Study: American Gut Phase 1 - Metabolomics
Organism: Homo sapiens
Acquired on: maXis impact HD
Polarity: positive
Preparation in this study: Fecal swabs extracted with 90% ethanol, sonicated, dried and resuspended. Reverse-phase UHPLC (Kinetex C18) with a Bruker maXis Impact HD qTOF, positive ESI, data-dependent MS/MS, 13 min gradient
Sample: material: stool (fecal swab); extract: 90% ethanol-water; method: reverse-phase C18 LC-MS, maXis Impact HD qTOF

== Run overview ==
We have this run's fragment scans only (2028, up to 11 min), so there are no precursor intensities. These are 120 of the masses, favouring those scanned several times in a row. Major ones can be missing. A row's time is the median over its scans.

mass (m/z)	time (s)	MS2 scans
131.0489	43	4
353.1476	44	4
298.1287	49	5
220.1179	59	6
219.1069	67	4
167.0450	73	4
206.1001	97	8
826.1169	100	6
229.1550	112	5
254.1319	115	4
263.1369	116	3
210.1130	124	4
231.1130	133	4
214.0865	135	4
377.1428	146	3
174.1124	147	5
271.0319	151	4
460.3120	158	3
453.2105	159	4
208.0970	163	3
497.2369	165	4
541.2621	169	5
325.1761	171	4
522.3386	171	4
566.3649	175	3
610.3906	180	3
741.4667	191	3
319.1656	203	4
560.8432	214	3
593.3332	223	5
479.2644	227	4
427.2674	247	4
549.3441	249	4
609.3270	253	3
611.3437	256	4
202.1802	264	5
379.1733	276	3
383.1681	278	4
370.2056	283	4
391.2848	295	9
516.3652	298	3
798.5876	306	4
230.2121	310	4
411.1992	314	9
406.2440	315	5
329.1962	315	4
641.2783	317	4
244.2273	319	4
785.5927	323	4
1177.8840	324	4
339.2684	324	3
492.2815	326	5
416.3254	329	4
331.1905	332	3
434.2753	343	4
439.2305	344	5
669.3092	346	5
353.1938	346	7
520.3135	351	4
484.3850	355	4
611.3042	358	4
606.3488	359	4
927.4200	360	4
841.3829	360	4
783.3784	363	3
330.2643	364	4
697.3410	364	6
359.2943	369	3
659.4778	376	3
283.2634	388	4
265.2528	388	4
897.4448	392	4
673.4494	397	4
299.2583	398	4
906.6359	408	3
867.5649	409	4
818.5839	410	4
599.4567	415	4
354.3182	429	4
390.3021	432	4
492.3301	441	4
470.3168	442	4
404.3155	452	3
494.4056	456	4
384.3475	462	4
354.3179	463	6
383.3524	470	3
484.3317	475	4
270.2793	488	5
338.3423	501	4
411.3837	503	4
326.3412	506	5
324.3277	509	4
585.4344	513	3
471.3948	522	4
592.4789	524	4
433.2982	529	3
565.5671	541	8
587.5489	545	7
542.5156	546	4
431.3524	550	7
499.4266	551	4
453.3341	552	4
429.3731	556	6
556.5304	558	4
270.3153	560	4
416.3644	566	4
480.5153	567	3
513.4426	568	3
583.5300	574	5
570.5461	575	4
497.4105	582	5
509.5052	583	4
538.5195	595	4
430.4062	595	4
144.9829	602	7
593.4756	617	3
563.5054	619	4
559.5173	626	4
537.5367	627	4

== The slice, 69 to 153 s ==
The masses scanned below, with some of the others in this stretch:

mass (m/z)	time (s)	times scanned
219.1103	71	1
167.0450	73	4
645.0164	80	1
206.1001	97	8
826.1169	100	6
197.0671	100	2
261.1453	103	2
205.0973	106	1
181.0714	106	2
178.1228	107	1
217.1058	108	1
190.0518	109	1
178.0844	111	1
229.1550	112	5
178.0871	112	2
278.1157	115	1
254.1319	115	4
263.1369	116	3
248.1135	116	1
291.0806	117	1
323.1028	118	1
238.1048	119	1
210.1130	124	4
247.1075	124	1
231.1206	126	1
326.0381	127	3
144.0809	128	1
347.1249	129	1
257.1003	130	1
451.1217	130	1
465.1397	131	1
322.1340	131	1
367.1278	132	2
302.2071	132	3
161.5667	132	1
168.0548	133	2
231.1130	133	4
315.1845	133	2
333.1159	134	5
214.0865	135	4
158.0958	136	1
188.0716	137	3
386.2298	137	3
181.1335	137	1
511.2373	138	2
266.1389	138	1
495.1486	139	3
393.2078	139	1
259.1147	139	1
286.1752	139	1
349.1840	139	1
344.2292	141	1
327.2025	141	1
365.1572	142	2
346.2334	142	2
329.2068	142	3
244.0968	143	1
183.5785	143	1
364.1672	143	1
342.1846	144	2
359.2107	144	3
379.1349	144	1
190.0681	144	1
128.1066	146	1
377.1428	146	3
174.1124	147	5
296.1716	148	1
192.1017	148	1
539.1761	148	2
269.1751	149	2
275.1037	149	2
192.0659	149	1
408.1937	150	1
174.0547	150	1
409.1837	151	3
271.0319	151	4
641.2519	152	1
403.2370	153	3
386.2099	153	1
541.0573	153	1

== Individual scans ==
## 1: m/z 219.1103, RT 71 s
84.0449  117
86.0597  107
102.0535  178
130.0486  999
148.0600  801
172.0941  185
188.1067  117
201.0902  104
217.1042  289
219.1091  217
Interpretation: Low-mass fragments fit 86.0597 C4H8NO+, 84.0449 C4H6NO+. Formula: undetermined. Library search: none.

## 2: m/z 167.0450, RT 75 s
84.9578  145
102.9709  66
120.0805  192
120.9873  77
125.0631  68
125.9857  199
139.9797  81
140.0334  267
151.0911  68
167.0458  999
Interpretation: The ion is C7H7N2O3+. This scan alone may not settle the call.

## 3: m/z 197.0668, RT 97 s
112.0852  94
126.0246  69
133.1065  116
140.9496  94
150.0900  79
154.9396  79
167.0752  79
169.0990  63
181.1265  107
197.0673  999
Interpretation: Best ion formula, uncertain: C7H9N4O3+. This scan alone may not settle the call.

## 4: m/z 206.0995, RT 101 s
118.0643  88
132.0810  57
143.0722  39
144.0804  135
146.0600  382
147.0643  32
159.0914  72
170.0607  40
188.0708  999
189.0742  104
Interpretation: Low-mass fragments fit 144.0804 C10H10N+, 132.0810 C9H10N+. Formula: undetermined. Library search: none.

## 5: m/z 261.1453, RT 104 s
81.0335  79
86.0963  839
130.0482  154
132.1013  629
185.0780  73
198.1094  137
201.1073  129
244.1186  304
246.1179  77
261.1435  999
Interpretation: Tentatively gamma-Glutamylleucine, CC(C)CC(NC(=O)CCC(N)C(=O)O)C(=O)O or a related isomer (C11H20N2O5, [M+H]+). (p = 0.56). Class: Carboxylic acids and derivatives.
Candidates for C11H20N2O5 [M+H]+, with the chance of each:
  gamma-Glutamylleucine, CC(C)CC(NC(=O)CCC(N)C(=O)O)C(=O)O: 35%
  gamma-Glu-Ile, CCC(C)C(NC(=O)CCC(N)C(=O)O)C(=O)O: 27%
  2-[[(4S)-4-amino-4-carboxybutanoyl]amino]hexanoic acid, CCCCC(NC(=O)CCC(N)C(=O)O)C(=O)O: 6%
  other: 32%
Peak formulas, by exact mass:
  m/z 81.0335 C5H5O+ loss of C6H16N2O4
  m/z 86.0963 C5H12N+ loss of C6H9NO5
  m/z 132.1013 C6H14NO2+ loss of C5H7NO3
  m/z 244.1186 C11H18NO5+ loss of NH3
  m/z 261.1435 precursor

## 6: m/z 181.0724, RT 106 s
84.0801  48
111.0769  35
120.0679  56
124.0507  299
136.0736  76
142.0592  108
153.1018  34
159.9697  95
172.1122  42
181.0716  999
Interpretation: [M+H]+ of C7H8N4O2; best candidate, uncertain: Theophylline, Cn1c(=O)c2[nH]cnc2n(C)c1=O.

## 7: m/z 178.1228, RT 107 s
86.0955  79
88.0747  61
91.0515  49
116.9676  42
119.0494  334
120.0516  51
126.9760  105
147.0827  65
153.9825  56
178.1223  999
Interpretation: Ion C11H16NO+, likely [M+H]+ of C11H15NO; structure open.

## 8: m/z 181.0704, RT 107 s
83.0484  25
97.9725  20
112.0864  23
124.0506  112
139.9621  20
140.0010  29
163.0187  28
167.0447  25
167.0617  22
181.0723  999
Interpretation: Low-mass fragments fit 124.0506 C5H6N3O+, 112.0864 C5H10N3+. Formula: undetermined. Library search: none.

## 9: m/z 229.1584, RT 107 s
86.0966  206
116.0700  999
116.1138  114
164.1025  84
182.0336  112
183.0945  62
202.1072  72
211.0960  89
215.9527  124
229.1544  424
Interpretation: Formula: undetermined. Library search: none.

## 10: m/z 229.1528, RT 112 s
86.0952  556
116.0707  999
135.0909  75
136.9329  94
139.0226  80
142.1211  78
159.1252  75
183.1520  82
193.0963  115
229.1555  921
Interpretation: Low-mass fragments fit 116.0707 C5H10NO2+. Formula: undetermined. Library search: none.

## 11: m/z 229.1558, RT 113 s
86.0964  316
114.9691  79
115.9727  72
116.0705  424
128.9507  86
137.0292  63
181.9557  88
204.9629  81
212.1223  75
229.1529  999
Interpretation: Low-mass fragments fit 116.0705 C5H10NO2+, 86.0964 C5H12N+. Formula: undetermined. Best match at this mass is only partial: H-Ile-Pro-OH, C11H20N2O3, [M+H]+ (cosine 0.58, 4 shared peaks).

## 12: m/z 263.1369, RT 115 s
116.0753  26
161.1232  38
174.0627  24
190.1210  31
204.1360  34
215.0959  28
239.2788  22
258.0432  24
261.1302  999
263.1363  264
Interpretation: Best ion formula, uncertain: C12H20N2NaO3+. This ion alone may not settle the call.

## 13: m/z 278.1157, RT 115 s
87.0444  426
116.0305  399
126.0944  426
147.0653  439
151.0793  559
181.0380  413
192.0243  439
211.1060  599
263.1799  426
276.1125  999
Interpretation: Low-mass fragments fit 147.0653 C6H11O4+, 87.0444 C4H7O2+. Formula: undetermined. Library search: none.

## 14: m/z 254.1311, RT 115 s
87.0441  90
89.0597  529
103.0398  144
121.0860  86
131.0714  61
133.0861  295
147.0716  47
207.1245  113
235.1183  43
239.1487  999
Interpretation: Formula: undetermined. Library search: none.

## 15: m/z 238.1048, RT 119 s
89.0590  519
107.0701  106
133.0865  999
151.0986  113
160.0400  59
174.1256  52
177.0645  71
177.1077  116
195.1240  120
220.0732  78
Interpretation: The ion is C10H17NNaO4+. This ion alone may not settle the call. (p = 0.94).
Peak formulas, by exact mass:
  m/z 89.0590 C4H9O2+ loss of C6H8NNaO2
  m/z 107.0701 C4H11O3+ loss of C6H6NNaO
  m/z 133.0865 C6H13O3+ loss of C4H4NNaO
  m/z 151.0986 C9H13NO+•

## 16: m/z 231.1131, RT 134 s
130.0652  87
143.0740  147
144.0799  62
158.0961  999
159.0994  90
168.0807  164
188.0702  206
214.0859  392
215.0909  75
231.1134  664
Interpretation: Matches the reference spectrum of Tetrahydroharman-3-carboxylic acid. Formula C13H14N2O2, ion [M+H]+, structure CC1NC(C(=O)O)Cc2c1[nH]c1ccccc21. Compound class: Alkaloids and derivatives > Harmala alkaloids.
Peak formulas, by exact mass:
  m/z 130.0652 C9H8N+ indolylmethyl (quinolinium)
  m/z 158.0961 C11H12N+ loss of C2H3NO2
  m/z 168.0807 C12H10N+ loss of CH5NO2
  m/z 188.0702 C11H10NO2+ loss of C2H5N
  m/z 214.0859 C13H12NO2+ loss of NH3
  m/z 231.1134 precursor

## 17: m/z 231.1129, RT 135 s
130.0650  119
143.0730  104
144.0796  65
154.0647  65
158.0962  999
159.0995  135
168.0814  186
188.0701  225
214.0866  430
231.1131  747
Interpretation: [M+H]+, C13H14N2O2, CC1NC(C(=O)O)Cc2c1[nH]c1ccccc21, Tetrahydroharman-3-carboxylic acid [level 2]. Compound class: Alkaloids and derivatives / Harmala alkaloids.
Peak formulas, by exact mass:
  m/z 130.0650 C9H8N+ indolylmethyl (quinolinium)
  m/z 143.0730 C10H9N+•
  m/z 154.0647 C11H8N+ loss of C2H7NO2
  m/z 158.0962 C11H12N+ loss of C2H3NO2
  m/z 168.0814 C12H10N+ loss of CH5NO2
  m/z 188.0701 C11H10NO2+ loss of C2H5N
  m/z 214.0866 C13H12NO2+ loss of NH3
  m/z 231.1131 precursor

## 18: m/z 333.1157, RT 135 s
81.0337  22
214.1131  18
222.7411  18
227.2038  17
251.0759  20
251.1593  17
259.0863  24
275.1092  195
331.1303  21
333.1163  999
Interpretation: Best ion formula, uncertain: C12H22NaO9+. (p = 0.53).
Peak formulas, by exact mass:
  m/z 81.0337 C5H5O+
  m/z 251.0759 C9H15O8+ loss of C3H7NaO
  m/z 275.1092 C10H20NaO7+ loss of C2H2O2
  m/z 333.1163 precursor

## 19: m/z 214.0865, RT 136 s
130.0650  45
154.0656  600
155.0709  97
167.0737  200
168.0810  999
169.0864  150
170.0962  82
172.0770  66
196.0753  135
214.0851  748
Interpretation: Comes out with scan 16, and the two masses fit one molecule, C13H14N2O2, as [M+H]+ there and [M+H-NH3]+ here. That would make the ion C13H12NO2+.
Candidates for C13H11NO2 [M+H]+, with the chance of each:
  5-(1H-indol-3-yl)penta-2,4-dienoic acid, O=C(O)C=CC=Cc1c[nH]c2ccccc12: 7%
  2-(3H-pyrrolo[1,2-a]indol-3-yl)acetic acid, O=C(O)CC1C=Cn2c1cc1ccccc12: 5%
  other: 88%
Peak formulas, by exact mass:
  m/z 130.0650 C9H8N+ loss of C4H4O2
  m/z 154.0656 C11H8N+ loss of C2H4O2
  m/z 167.0737 C12H9N+•
  m/z 168.0810 C12H10N+ loss of CH2O2
  m/z 170.0962 C12H12N+ loss of CO2
  m/z 196.0753 C13H10NO+ loss of H2O
  m/z 214.0851 precursor

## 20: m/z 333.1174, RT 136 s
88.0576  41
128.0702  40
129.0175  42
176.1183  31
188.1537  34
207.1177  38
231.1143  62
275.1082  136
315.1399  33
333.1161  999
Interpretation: Low-mass fragments fit 128.0702 C6H10NO2+. Formula: undetermined. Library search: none.

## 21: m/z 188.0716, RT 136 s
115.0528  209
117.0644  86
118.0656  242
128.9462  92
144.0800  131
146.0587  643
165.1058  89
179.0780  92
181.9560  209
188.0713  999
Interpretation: Low-mass fragments fit 118.0656 C8H8N+. Formula: undetermined. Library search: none.

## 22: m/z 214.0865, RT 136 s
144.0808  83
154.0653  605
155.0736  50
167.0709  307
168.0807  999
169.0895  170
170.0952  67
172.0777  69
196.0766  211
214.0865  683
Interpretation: Appears at about the same time as scan 16, and together they fit one molecule, C13H14N2O2, as [M+H]+ there and [M+H-NH3]+ here. The ion is then C13H12NO2+.
Peak formulas, by exact mass:
  m/z 144.0808 C10H10N+ loss of C3H2O2
  m/z 154.0653 C11H8N+ loss of C2H4O2
  m/z 168.0807 C12H10N+ loss of CH2O2
  m/z 169.0895 C12H11N+•
  m/z 196.0766 C13H10NO+ loss of H2O
  m/z 214.0865 precursor

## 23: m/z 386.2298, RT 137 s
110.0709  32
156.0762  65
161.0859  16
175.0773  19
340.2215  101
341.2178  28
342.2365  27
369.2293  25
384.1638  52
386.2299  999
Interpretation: Low-mass fragments fit 156.0762 C6H10N3O2+, 110.0709 C5H8N3+. Formula: undetermined. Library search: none.

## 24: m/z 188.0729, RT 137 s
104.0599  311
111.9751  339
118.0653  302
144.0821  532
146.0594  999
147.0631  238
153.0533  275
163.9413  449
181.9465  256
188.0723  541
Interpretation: Precursor loses CO2 to 144.0821. Formula: undetermined. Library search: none.

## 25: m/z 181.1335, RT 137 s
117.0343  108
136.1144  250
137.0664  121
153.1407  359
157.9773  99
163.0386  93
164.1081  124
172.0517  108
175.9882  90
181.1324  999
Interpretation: Best ion formula, uncertain: C10H17N2O+.

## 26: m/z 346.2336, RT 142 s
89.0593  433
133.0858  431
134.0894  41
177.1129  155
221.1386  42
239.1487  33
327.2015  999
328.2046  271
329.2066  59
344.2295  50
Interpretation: Low-mass fragments fit 133.0858 C6H13O3+, 89.0593 C4H9O2+. Formula: undetermined. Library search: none.

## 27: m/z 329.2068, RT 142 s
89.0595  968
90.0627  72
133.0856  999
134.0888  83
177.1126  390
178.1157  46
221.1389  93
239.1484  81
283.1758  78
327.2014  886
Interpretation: Low-mass fragments fit 133.0856 C6H13O3+, 89.0595 C4H9O2+. Formula: undetermined. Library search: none.

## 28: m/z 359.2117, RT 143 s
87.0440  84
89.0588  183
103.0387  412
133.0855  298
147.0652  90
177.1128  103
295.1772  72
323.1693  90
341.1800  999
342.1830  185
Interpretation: Reads as magnesium adduct ion (MgC17H35O4S+). (p = 0.81)

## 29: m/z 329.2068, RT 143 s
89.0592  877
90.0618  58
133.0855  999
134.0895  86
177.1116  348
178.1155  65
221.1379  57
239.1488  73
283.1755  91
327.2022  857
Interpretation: Low-mass fragments fit 133.0855 C6H13O3+, 89.0592 C4H9O2+. Formula: undetermined. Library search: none.

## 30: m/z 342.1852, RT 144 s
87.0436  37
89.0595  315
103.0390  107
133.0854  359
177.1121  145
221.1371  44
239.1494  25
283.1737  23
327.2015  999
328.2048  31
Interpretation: Reads as magnesium adduct ion (MgC18H28N3S+). (p = 0.64)

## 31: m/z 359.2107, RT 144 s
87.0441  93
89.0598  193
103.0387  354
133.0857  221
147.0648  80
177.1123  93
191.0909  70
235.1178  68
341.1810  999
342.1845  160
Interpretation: Reads as magnesium adduct ion (MgC17H35O4S+). (p = 0.81)

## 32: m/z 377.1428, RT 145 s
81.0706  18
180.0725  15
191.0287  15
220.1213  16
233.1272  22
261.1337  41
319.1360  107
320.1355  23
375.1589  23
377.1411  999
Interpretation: Best ion formula, uncertain: C14H26NaO10+. This scan alone may not settle the call.

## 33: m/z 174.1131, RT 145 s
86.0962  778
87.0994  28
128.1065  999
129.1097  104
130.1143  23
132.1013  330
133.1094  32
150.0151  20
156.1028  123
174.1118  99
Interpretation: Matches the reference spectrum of N-acetyl-l-leucine. Formula C8H15NO3, ion [M+H]+, structure CC(=O)NC(CC(C)C)C(=O)O. The spectrum does not separate it from N-Acetyl-D-allo-isoleucine (CCC(C)C(NC(C)=O)C(=O)O). Belongs to Carboxylic acids and derivatives.
Peak formulas, by exact mass:
  m/z 86.0962 C5H12N+ loss of C3H4O3
  m/z 128.1065 C7H14NO+ loss of CH2O2
  m/z 132.1013 C6H14NO2+ loss of C2H2O
  m/z 156.1028 C8H14NO2+ loss of H2O
  m/z 174.1118 precursor

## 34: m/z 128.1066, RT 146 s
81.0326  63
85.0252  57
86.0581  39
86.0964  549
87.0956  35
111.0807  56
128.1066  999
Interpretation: Ion C7H14NO+, likely [M+H]+ of C7H13NO; structure open. (p = 0.70).
Peak formulas, by exact mass:
  m/z 86.0964 C5H12N+ loss of C2H2O
  m/z 111.0807 C7H11O+ loss of NH3
  m/z 128.1066 precursor

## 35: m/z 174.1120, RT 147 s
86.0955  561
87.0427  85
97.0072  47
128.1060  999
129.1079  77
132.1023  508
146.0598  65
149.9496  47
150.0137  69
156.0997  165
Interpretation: Best ion formula, uncertain: C8H16NO3+. This scan alone may not settle the call.

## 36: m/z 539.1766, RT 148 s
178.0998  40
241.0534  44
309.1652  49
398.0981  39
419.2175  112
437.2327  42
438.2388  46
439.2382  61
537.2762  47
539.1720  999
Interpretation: Formula: undetermined. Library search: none.

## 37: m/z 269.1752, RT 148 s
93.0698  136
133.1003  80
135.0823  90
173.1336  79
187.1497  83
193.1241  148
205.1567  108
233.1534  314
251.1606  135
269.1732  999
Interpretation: The ion is C15H25O4+.

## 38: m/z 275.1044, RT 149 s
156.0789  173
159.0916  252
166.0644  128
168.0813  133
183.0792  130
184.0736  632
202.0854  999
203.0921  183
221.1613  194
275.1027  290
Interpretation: Low-mass fragments fit 168.0813 C12H10N+, 159.0916 C10H11N2+. Formula: undetermined. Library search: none.

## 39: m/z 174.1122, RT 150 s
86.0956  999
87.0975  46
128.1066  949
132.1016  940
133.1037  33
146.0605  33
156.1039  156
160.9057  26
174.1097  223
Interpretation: Ion C8H16NO3+, likely [M+H]+ of C8H15NO3; structure open. This scan alone may not settle the call. (p = 0.84).
Candidates for C8H15NO3 [M+H]+, with the chance of each:
  N-acetyl-l-leucine, CC(=O)NC(CC(C)C)C(=O)O: 42%
  N-Acetyl-allo-isoleucine, CCC(C)C(NC(C)=O)C(=O)O: 8%
  N-acetyl-d-norleucine, CCCCC(NC(C)=O)C(=O)O: 3%
  other: 47%
Peak formulas, by exact mass:
  m/z 86.0956 C5H12N+ loss of C3H4O3
  m/z 128.1066 C7H14NO+ loss of CH2O2
  m/z 132.1016 C6H14NO2+ loss of C2H2O

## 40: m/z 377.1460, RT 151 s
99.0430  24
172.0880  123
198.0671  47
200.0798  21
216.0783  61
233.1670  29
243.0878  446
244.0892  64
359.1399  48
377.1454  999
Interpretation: Riboflavin, Cc1cc2nc3c(=O)[nH]c(=O)nc-3n(CC(O)C(O)C(O)CO)c2cc1C; C17H20N4O6, [M+H]+. No standard was run. (p = 0.91). Class: Pteridines and derivatives.
Candidates for C17H20N4O6 [M+H]+, with the chance of each:
  Riboflavin, Cc1cc2nc3c(=O)[nH]c(=O)nc-3n(CC(O)C(O)C(O)CO)c2cc1C: 91%
  other: 9%
Peak formulas, by exact mass:
  m/z 172.0880 C12H12O+•
  m/z 198.0671 C11H8N3O+ loss of C6H13NO5
  m/z 216.0783 C13H12O3+•
  m/z 243.0878 C12H11N4O2+ from *n1c2nc(=O)[nH]c(=O)c-2nc2cc(C)c(C)cc21
  m/z 377.1454 precursor

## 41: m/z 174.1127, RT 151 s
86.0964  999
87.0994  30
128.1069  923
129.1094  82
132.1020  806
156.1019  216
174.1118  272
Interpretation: [M+H]+ of N-acetyl-l-leucine (C8H15NO3); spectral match. CC(=O)NC(CC(C)C)C(=O)O No standard was run, so an isomer is possible. Compound class: Organic acids and derivatives > Carboxylic acids and derivatives.
Peak formulas, by exact mass:
  m/z 86.0964 C5H12N+ loss of C3H4O3
  m/z 128.1069 C7H14NO+ loss of CH2O2
  m/z 132.1020 C6H14NO2+ loss of C2H2O
  m/z 156.1019 C8H14NO2+ loss of H2O
  m/z 174.1118 precursor

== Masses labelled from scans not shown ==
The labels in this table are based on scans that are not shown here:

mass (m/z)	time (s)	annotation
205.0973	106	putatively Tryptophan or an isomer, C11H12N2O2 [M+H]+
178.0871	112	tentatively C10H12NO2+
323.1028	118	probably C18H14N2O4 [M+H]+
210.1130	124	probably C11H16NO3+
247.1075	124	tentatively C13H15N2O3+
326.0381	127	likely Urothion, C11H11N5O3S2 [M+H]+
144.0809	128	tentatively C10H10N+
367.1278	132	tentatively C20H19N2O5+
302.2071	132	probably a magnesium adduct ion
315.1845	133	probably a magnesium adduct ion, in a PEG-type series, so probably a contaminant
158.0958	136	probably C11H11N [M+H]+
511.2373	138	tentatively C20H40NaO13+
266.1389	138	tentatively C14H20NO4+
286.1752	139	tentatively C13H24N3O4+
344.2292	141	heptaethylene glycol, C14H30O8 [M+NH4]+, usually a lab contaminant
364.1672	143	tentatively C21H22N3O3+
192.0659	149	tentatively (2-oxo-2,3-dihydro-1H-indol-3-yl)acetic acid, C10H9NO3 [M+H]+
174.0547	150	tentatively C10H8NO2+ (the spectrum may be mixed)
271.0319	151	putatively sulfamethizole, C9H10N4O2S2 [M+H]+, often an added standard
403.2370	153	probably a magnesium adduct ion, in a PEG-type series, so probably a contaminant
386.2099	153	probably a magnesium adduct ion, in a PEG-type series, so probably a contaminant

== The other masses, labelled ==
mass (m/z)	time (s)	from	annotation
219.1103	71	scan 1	unknown
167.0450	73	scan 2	probably C7H7N2O3+
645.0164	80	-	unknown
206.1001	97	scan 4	unknown
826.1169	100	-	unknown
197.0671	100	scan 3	tentatively C7H9N4O3+
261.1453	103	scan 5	tentatively gamma-Glutamylleucine or an isomer, C11H20N2O5 [M+H]+
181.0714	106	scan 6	tentatively Theophylline, C7H8N4O2 [M+H]+
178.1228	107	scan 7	probably C11H15NO [M+H]+
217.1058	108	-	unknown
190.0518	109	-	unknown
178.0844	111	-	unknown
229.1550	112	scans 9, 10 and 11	unknown
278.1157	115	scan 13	unknown
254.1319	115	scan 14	unknown
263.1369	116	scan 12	tentatively C12H20N2NaO3+
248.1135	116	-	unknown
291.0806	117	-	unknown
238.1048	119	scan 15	probably C10H17NNaO4+
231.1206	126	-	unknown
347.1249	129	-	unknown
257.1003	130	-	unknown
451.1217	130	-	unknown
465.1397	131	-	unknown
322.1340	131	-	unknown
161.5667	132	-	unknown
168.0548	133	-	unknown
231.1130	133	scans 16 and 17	putatively Tetrahydroharman-3-carboxylic acid, C13H14N2O2 [M+H]+
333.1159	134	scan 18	tentatively C12H22NaO9+
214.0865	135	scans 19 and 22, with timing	probably [M+H-NH3]+ of the molecule that gives 231.1130 (putatively Tetrahydroharman-3-carboxylic acid)
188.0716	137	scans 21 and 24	unknown
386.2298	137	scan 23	unknown
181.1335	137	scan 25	tentatively C10H17N2O+
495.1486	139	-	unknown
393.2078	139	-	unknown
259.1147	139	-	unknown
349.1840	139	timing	probably [M+Na]+ of the molecule that gives 344.2292 (heptaethylene glycol), usually a lab contaminant
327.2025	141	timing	probably [M+H]+ of the molecule that gives 344.2292 (heptaethylene glycol), usually a lab contaminant
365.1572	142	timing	probably [M+K]+ of the molecule that gives 344.2292 (heptaethylene glycol), usually a lab contaminant
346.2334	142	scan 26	unknown
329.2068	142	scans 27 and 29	unknown
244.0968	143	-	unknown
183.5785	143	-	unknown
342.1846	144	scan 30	probably a magnesium adduct ion, in a PEG-type series, so probably a contaminant
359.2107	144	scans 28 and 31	probably a magnesium adduct ion, in a PEG-type series, so probably a contaminant
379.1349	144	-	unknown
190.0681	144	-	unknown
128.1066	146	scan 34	probably C7H13NO [M+H]+
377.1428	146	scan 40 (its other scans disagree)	Riboflavin, C17H20N4O6 [M+H]+
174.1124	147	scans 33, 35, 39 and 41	putatively N-acetyl-l-leucine or an isomer, C8H15NO3 [M+H]+
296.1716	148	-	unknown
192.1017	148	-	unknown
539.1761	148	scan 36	unknown
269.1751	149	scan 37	probably C15H25O4+
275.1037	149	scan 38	unknown
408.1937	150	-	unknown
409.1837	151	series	probably an ethoxylated polymer, one of a series with steps of C2H4O
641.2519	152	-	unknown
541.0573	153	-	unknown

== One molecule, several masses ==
- At 133 s, 2 masses probably come from one molecule, putatively Tetrahydroharman-3-carboxylic acid (C13H14N2O2): 231.1130 [M+H]+ and 214.0865 [M+H-NH3]+.
- At 141 s, 4 masses probably come from one molecule, heptaethylene glycol (C14H30O8), usually a lab contaminant: 344.2292 [M+NH4]+, 327.2025 [M+H]+, 349.1840 [M+Na]+ and 365.1572 [M+K]+.